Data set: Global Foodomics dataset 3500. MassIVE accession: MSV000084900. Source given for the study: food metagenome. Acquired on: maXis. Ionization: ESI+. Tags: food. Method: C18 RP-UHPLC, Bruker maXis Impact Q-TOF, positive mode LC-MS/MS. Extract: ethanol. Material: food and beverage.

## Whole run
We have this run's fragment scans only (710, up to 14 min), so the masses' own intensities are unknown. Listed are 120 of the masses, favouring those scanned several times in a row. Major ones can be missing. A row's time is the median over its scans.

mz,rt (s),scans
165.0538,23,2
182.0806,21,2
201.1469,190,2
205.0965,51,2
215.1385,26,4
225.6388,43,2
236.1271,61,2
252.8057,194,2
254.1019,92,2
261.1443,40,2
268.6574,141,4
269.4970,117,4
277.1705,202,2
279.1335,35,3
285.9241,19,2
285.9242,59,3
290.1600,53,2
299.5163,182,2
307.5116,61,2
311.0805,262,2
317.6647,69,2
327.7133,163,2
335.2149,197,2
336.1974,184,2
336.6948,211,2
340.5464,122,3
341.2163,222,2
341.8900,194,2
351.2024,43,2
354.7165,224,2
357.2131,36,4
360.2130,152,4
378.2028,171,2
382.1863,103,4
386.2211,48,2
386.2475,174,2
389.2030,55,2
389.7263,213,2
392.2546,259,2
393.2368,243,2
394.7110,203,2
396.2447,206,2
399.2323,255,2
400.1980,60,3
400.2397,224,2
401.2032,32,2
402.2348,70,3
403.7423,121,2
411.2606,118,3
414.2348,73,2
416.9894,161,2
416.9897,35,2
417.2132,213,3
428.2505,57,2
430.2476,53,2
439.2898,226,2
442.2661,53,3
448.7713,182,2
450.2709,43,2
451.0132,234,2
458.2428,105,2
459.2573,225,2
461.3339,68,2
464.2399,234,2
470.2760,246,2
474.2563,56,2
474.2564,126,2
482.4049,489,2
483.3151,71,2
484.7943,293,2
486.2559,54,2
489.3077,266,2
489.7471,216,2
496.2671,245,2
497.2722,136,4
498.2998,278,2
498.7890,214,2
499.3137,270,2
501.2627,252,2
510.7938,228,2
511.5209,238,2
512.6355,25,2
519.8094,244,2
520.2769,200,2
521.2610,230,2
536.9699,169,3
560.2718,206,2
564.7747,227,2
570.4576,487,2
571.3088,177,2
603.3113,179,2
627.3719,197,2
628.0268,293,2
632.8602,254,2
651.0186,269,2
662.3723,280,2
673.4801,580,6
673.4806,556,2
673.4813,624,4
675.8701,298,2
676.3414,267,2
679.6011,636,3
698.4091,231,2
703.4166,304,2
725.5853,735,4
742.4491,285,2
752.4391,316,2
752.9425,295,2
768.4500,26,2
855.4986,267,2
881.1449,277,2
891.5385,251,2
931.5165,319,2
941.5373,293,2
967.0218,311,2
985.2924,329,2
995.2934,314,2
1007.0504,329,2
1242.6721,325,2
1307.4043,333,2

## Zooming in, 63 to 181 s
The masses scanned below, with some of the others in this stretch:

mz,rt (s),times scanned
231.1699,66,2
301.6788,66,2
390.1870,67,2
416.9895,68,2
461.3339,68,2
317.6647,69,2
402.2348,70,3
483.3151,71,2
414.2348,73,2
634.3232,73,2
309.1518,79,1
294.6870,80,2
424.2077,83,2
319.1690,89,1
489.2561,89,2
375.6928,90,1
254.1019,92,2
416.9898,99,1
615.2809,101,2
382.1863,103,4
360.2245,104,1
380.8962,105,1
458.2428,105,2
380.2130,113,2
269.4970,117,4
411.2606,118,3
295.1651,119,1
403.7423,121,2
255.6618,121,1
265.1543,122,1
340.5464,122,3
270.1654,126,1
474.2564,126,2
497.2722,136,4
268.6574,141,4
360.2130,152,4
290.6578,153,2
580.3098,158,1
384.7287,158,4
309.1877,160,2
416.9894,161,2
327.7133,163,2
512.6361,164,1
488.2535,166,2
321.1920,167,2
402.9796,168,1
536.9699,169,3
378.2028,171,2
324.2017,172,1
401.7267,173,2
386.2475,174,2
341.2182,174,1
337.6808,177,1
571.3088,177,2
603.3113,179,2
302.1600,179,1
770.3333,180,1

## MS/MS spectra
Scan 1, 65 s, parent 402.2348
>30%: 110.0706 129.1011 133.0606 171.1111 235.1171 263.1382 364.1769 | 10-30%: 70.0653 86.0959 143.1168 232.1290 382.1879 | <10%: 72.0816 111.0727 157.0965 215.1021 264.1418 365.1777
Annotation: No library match. No formula scored well. Low-mass fragments fit 157.0965 C7H13N2O2+, 143.1168 C7H15N2O+, 110.0706 C5H8N3+, 86.0959 C5H12N+, 70.0653 C4H8N+.

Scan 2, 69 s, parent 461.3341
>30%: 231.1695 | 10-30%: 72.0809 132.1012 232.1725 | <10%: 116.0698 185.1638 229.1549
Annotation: Composition C22H45N4O6+; not identified further.
Peak assignments:
231.1695 C11H23N2O3+
185.1638 C10H21N2O+
132.1012 C6H14NO2+
116.0698 C5H10NO2+
72.0809 C4H10N+

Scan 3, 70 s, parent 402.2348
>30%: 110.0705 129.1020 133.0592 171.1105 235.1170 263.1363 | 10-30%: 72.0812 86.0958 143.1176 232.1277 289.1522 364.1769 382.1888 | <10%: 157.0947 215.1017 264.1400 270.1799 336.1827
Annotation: C17H32N5O6+; most likely C17H31N5O6 as [M+H]+. No structure assigned.
Peak assignments:
289.1522 C16H21N2O3+
270.1799 C13H24N3O3+
235.1170 C10H19O6+
232.1277 C9H18N3O4+
215.1017 C9H15N2O4+
143.1176 C7H15N2O+
133.0592 C4H9N2O3+
110.0705 C5H8N3+
86.0958 C5H12N+
72.0812 C4H10N+
Possible structures for C17H31N5O6 [M+H]+ (probability):
CC(C)CC(N)C(=O)NCC(=O)NC(C(=O)NC(CC(N)=O)C(=O)O)C(C)C (in silico) 7%
CCC(C)C(N)C(=O)NCC(=O)NC(C(=O)NC(CC(N)=O)C(=O)O)C(C)C (in silico) 6%
something else 87%

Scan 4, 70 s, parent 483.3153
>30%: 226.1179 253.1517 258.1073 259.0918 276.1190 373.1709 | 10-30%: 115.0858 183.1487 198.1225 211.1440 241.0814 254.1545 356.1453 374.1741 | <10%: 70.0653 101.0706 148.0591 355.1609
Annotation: Ion formula probably C22H44N4NaO6+. This ion alone may not settle the call.
Peak assignments:
258.1073 C10H16N3O5+
253.1517 C11H22N2NaO3+
226.1179 C10H16N3O3+
198.1225 C9H16N3O2+
183.1487 C10H19N2O+
148.0591 C5H10NO4+
115.0858 C5H11N2O+
101.0706 C4H9N2O+
70.0653 C4H8N+

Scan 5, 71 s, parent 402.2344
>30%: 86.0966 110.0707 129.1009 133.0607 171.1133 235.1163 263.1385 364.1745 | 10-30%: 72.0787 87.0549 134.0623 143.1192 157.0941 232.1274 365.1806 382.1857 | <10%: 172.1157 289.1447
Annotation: C17H32N5O6+; most likely C17H31N5O6 as [M+H]+. No structure assigned.
Peak assignments:
263.1385 C14H19N2O3+
235.1163 C10H19O6+
232.1274 C9H18N3O4+
133.0607 C4H9N2O3+
110.0707 C5H8N3+
87.0549 C3H7N2O+
86.0966 C5H12N+
Possible structures for C17H31N5O6 [M+H]+ (probability):
CC(C)CC(N)C(=O)NCC(=O)NC(C(=O)NC(CC(N)=O)C(=O)O)C(C)C (in silico) 7%
CCC(C)C(N)C(=O)NCC(=O)NC(C(=O)NC(CC(N)=O)C(=O)O)C(C)C (in silico) 6%
something else 87%

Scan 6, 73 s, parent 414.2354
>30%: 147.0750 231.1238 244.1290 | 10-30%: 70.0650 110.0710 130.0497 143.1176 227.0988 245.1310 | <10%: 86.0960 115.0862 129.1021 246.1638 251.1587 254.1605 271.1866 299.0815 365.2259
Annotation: C18H32N5O6+; most likely C18H31N5O6 as [M+H]+. No structure assigned. Class: Polypeptides.
Peak assignments:
254.1605 C11H20N5O2+
251.1587 C10H23N2O5+
231.1238 C14H17NO2+•
147.0750 C5H11N2O3+
143.1176 C7H15N2O+
130.0497 C5H8NO3+
115.0862 C5H11N2O+
110.0710 C5H8N3+
86.0960 C5H12N+
70.0650 C4H8N+
Possible structures for C18H31N5O6 [M+H]+ (probability):
CCC(C)C(NC(=O)CN)C(=O)N1CCCC1C(=O)NC(CCC(N)=O)C(=O)O (in silico) 11%
CC(C)CC(NC(=O)CN)C(=O)N1CCCC1C(=O)NC(CCC(N)=O)C(=O)O (in silico) 5%
something else 84%

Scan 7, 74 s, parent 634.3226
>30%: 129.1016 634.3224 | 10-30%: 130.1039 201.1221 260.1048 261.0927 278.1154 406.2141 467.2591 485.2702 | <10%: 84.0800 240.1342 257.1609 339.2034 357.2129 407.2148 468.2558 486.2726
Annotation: C26H48N7O9S+; most likely C26H47N7O9S as [M+H]+. No structure assigned.
Peak assignments:
634.3224 C26H48N7O9S+ precursor
467.2591 C21H35N6O6+
406.2141 C21H32N3O3S+
201.1221 C9H17N2O3+
84.0800 C5H10N+

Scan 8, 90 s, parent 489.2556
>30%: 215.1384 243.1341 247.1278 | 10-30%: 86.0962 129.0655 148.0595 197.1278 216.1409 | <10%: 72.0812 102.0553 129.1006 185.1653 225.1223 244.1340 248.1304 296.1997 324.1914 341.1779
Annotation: C21H37N4O9+; most likely C21H36N4O9 as [M+H]+. No structure assigned.
Peak assignments:
296.1997 C20H26NO+
247.1278 C10H19N2O5+
243.1341 C14H17N3O+•
225.1223 C11H17N2O3+
215.1384 C10H19N2O3+
197.1278 C10H17N2O2+
148.0595 C5H10NO4+
129.0655 C5H9N2O2+
102.0553 C4H8NO2+
86.0962 C5H12N+
72.0812 C4H10N+
Possible structures for C21H36N4O9 [M+H]+ (probability):
CC(C)CC(NC(=O)C(N)CCC(=O)O)C(=O)NC(C(=O)NC(CCC(=O)O)C(=O)O)C(C)C (in silico) 6%
CCC(C)C(NC(=O)C(N)CCC(=O)O)C(=O)NC(C(=O)NC(CCC(=O)O)C(=O)O)C(C)C (in silico) 4%
something else 90%

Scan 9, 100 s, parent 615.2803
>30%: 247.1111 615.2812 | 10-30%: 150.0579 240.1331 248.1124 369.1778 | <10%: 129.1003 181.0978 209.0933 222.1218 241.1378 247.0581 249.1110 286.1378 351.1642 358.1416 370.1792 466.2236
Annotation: C26H43N6O9S+; most likely C26H42N6O9S as [M+H]+. No structure assigned.
Peak assignments:
615.2812 C26H43N6O9S+ precursor
286.1378 C12H20N3O5+
247.1111 C18H15O+
240.1331 C11H18N3O3+
150.0579 C5H12NO2S+
Possible structures for C26H42N6O9S [M+H]+ (probability):
CSCCC(NC(=O)C1CCCN1C(=O)C(CCC(=O)O)NC(=O)C(CCCCN)NC(=O)C1CCC(=O)N1)C(=O)O (in silico) 23%
something else 77%

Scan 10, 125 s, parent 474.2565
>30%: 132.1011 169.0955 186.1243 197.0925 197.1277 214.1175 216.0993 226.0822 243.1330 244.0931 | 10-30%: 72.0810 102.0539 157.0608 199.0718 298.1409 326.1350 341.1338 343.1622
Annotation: C20H36N5O8+; most likely C20H35N5O8 as [M+H]+. No structure assigned.
Peak assignments:
343.1622 C19H23N2O4+
341.1338 C15H21N2O7+
298.1409 C18H20NO3+
243.1330 C11H19N2O4+
226.0822 C11H14O5+•
216.0993 C11H12N4O+•
214.1175 C9H16N3O3+
197.1277 C10H17N2O2+
169.0955 C8H13N2O2+
157.0608 C6H9N2O3+
132.1011 C6H14NO2+
102.0539 C4H8NO2+
72.0810 C4H10N+
Possible structures for C20H35N5O8 [M+H]+ (probability):
CC(C)CC(NC(=O)C(CCC(=O)O)NC(=O)C(CC(N)=O)NC(=O)C(N)C(C)C)C(=O)O (in silico) 11%
CCC(C)C(NC(=O)C(CCC(=O)O)NC(=O)C(CC(N)=O)NC(=O)C(N)C(C)C)C(=O)O (in silico) 4%
something else 85%

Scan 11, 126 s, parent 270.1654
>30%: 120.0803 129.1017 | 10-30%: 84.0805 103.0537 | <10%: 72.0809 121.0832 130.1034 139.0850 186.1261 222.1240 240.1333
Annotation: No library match. No formula scored well. Low-mass fragments fit 84.0805 C5H10N+, 72.0809 C4H10N+.

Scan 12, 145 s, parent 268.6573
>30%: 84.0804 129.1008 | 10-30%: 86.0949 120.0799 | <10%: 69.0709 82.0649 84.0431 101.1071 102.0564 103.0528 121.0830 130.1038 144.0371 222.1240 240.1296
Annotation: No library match. No formula scored well.

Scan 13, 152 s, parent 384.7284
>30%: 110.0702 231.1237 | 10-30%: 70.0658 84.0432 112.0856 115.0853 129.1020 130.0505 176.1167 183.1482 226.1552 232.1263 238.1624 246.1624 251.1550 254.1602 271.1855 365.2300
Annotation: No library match. No formula scored well. Low-mass fragments fit 115.0853 C5H11N2O+, 112.0856 C5H10N3+, 110.0702 C5H8N3+, 84.0432 C4H6NO+.

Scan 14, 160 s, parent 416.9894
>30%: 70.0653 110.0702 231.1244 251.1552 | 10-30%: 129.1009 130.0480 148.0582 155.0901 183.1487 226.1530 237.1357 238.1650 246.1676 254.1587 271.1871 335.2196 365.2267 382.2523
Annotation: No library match. No formula scored well. Low-mass fragments fit 110.0702 C5H8N3+, 70.0653 C4H8N+.

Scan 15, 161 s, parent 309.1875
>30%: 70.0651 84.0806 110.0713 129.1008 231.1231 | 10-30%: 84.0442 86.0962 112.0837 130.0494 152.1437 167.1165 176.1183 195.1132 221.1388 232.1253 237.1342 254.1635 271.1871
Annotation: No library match. No formula scored well. Low-mass fragments fit 130.0494 C5H8NO3+, 86.0962 C5H12N+, 84.0806 C5H10N+, 84.0442 C4H6NO+, 70.0651 C4H8N+.

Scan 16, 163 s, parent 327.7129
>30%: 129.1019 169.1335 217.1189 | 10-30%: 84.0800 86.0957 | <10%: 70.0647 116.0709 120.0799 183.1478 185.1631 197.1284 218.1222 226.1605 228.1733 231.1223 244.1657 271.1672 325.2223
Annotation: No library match. No formula scored well. Low-mass fragments fit 120.0799 C8H10N+, 86.0957 C5H12N+, 84.0800 C5H10N+, 70.0647 C4H8N+.

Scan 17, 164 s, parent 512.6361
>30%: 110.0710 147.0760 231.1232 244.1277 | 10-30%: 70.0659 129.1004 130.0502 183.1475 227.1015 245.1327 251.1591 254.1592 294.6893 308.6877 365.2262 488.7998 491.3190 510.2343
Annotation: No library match. No formula scored well. Low-mass fragments fit 147.0760 C5H11N2O3+.

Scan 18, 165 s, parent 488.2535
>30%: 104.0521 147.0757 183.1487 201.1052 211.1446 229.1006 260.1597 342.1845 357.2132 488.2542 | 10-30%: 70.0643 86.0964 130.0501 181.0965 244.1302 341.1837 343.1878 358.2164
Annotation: C21H38N5O6S+; most likely C21H37N5O6S as [M+H]+. No structure assigned. Class: Polypeptides.
Peak assignments:
488.2542 C21H38N5O6S+ precursor
357.2132 C13H33N4O5S+
260.1597 C11H22N3O4+
244.1302 C13H16N4O+•
201.1052 C9H17N2OS+
183.1487 C10H19N2O+
181.0965 C9H13N2O2+
147.0757 C5H11N2O3+
104.0521 C4H10NS+
86.0964 C5H12N+
70.0643 C4H8N+
Possible structures for C21H37N5O6S [M+H]+ (probability):
CSCCC(N)C(=O)N1CCCC1C(=O)NC(CC(C)C)C(=O)NC(CCC(N)=O)C(=O)O (in silico) 11%
CCC(C)C(NC(=O)C1CCCN1C(=O)C(N)CCSC)C(=O)NC(CCC(N)=O)C(=O)O (in silico) 6%
something else 83%

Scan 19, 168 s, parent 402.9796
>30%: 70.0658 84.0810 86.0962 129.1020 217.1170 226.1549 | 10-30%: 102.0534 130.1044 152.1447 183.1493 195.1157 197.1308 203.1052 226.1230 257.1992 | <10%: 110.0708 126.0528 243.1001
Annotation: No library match. No formula scored well. Low-mass fragments fit 110.0708 C5H8N3+, 86.0962 C5H12N+, 84.0810 C5H10N+.

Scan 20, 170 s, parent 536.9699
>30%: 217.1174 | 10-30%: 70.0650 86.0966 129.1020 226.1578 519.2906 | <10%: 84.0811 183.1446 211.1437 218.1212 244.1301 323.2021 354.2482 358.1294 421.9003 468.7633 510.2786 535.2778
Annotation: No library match. No formula scored well. Low-mass fragments fit 86.0966 C5H12N+, 70.0650 C4H8N+.

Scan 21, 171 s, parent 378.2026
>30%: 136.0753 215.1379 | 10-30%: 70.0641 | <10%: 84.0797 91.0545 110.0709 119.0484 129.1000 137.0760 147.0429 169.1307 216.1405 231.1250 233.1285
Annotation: Tentatively Tyr-Pro-Val, CC(C)C(NC(=O)C1CCCN1C(=O)C(N)Cc1ccc(O)cc1)C(=O)O or a related isomer (C19H27N3O5, [M+H]+).
Peak assignments:
215.1379 C10H19N2O3+
136.0753 C8H10NO+
119.0484 C8H7O+
110.0709 C5H8N3+
91.0545 C7H7+
84.0797 C5H10N+
70.0641 C4H8N+

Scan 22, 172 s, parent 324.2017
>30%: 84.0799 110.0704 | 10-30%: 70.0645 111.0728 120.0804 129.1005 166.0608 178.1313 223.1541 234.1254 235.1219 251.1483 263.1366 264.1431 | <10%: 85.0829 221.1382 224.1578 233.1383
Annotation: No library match. Candidate ion formulas, none certain: C15H26N5O3+ 0.15. Low-mass fragments fit 120.0804 C8H10N+, 110.0704 C5H8N3+, 84.0799 C5H10N+, 70.0645 C4H8N+.

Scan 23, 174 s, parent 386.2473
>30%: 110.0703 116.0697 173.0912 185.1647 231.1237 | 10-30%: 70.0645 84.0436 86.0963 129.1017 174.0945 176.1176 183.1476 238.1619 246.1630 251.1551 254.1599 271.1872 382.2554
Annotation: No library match. No formula scored well. Low-mass fragments fit 173.0912 C7H13N2O3+, 116.0697 C5H10NO2+, 110.0703 C5H8N3+, 86.0963 C5H12N+, 84.0436 C4H6NO+, 70.0645 C4H8N+.

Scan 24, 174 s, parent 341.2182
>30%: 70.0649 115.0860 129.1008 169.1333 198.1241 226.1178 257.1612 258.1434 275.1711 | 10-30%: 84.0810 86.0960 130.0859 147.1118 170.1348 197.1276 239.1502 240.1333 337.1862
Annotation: C16H29N4O4+; most likely C16H28N4O4 as [M+H]+. No structure assigned.
Peak assignments:
258.1434 C11H20N3O4+ loss of C5H9N
240.1333 C11H18N3O3+
239.1502 C13H21NO3+•
226.1178 C10H16N3O3+
197.1276 C10H17N2O2+
169.1333 C9H17N2O+
147.1118 C6H15N2O2+
130.0859 C6H12NO2+
115.0860 C5H11N2O+
86.0960 C5H12N+
84.0810 C5H10N+
70.0649 C4H8N+

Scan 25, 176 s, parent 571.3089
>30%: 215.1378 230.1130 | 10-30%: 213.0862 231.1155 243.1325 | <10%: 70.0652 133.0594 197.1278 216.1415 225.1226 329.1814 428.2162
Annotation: C25H43N6O9+; most likely C25H42N6O9 as [M+H]+. No structure assigned. Class: Polypeptides.
Peak assignments:
428.2162 C23H30N3O5+
243.1325 C11H19N2O4+
230.1130 C9H16N3O4+
215.1378 C10H19N2O3+
197.1278 C10H17N2O2+
133.0594 C4H9N2O3+
70.0652 C4H8N+
Possible structures for C25H42N6O9 [M+H]+ (probability):
CCC(C)C(NC(=O)C(N)CCC(=O)O)C(=O)NC(C(=O)N1CCCC1C(=O)NC(CC(N)=O)C(=O)O)C(C)C 49%
something else 51%

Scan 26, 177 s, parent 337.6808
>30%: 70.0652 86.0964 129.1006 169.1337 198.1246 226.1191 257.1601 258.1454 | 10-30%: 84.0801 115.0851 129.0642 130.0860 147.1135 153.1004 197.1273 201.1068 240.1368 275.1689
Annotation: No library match. No formula scored well. Low-mass fragments fit 130.0860 C6H12NO2+, 86.0964 C5H12N+, 84.0801 C5H10N+, 70.0652 C4H8N+.

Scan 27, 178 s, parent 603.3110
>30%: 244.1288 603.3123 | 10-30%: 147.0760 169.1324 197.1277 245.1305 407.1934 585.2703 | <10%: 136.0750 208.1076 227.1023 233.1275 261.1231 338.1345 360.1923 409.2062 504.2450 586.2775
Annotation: [M+H]+ of C29H42N6O8; probably CC(C)C(N)C(=O)N1CCCC1C(=O)NC(Cc1ccc(O)cc1)C(=O)N1CCCC1C(=O)NC(CCC(N)=O)C(=O)O or a near isomer. Class: Polypeptides.
Peak assignments:
603.3123 C29H43N6O8+ precursor
407.1934 C24H27N2O4+
233.1275 C13H17N2O2+
227.1023 C11H11N6+
208.1076 C10H14N3O2+
197.1277 C10H17N2O2+
169.1324 C9H17N2O+
147.0760 C5H11N2O3+
136.0750 C8H10NO+

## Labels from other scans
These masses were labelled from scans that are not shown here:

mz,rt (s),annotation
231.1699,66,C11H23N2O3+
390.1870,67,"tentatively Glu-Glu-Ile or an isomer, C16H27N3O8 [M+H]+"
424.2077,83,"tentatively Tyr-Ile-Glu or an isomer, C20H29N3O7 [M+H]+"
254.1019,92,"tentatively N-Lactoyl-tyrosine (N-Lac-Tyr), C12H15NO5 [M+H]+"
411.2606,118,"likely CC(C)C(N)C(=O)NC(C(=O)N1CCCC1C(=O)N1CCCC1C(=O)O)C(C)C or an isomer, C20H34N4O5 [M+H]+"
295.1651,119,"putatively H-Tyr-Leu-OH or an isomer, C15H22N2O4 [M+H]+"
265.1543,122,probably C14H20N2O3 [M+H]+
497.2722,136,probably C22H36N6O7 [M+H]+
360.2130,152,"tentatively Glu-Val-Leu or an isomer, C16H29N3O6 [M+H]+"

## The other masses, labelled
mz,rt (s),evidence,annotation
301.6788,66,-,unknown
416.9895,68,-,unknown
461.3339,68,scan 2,C22H45N4O6+
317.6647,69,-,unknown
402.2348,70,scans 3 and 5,probably C17H31N5O6 [M+H]+
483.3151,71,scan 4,tentatively C22H44N4NaO6+
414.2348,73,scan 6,probably C18H31N5O6 [M+H]+
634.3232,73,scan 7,probably C26H47N7O9S [M+H]+
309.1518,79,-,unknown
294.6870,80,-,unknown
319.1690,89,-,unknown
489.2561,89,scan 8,probably C21H36N4O9 [M+H]+
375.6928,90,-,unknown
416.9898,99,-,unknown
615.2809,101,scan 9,probably C26H42N6O9S [M+H]+
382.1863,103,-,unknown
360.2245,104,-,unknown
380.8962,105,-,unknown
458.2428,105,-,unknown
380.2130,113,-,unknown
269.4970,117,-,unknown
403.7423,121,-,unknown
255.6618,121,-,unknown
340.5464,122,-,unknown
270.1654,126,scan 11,unknown
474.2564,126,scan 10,probably C20H35N5O8 [M+H]+
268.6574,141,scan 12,unknown
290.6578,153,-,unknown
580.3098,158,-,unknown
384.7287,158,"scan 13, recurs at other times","unknown (perhaps background, or a peak's tail)"
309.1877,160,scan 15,unknown
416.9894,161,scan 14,unknown
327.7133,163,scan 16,unknown
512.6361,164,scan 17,unknown
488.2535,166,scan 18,probably C21H37N5O6S [M+H]+
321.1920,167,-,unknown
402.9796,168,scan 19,unknown
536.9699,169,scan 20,unknown
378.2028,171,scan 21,"tentatively Tyr-Pro-Val or an isomer, C19H27N3O5 [M+H]+"
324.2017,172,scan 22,unknown
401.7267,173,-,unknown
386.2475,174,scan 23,unknown
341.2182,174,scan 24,probably C16H28N4O4 [M+H]+
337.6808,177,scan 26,unknown
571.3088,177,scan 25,probably C25H42N6O9 [M+H]+
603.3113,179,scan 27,"likely CC(C)C(N)C(=O)N1CCCC1C(=O)NC(Cc1ccc(O)cc1)C(=O)N1CCCC1C(=O)NC(CCC(N)=O)C(=O)O or an isomer, C29H42N6O8 [M+H]+"
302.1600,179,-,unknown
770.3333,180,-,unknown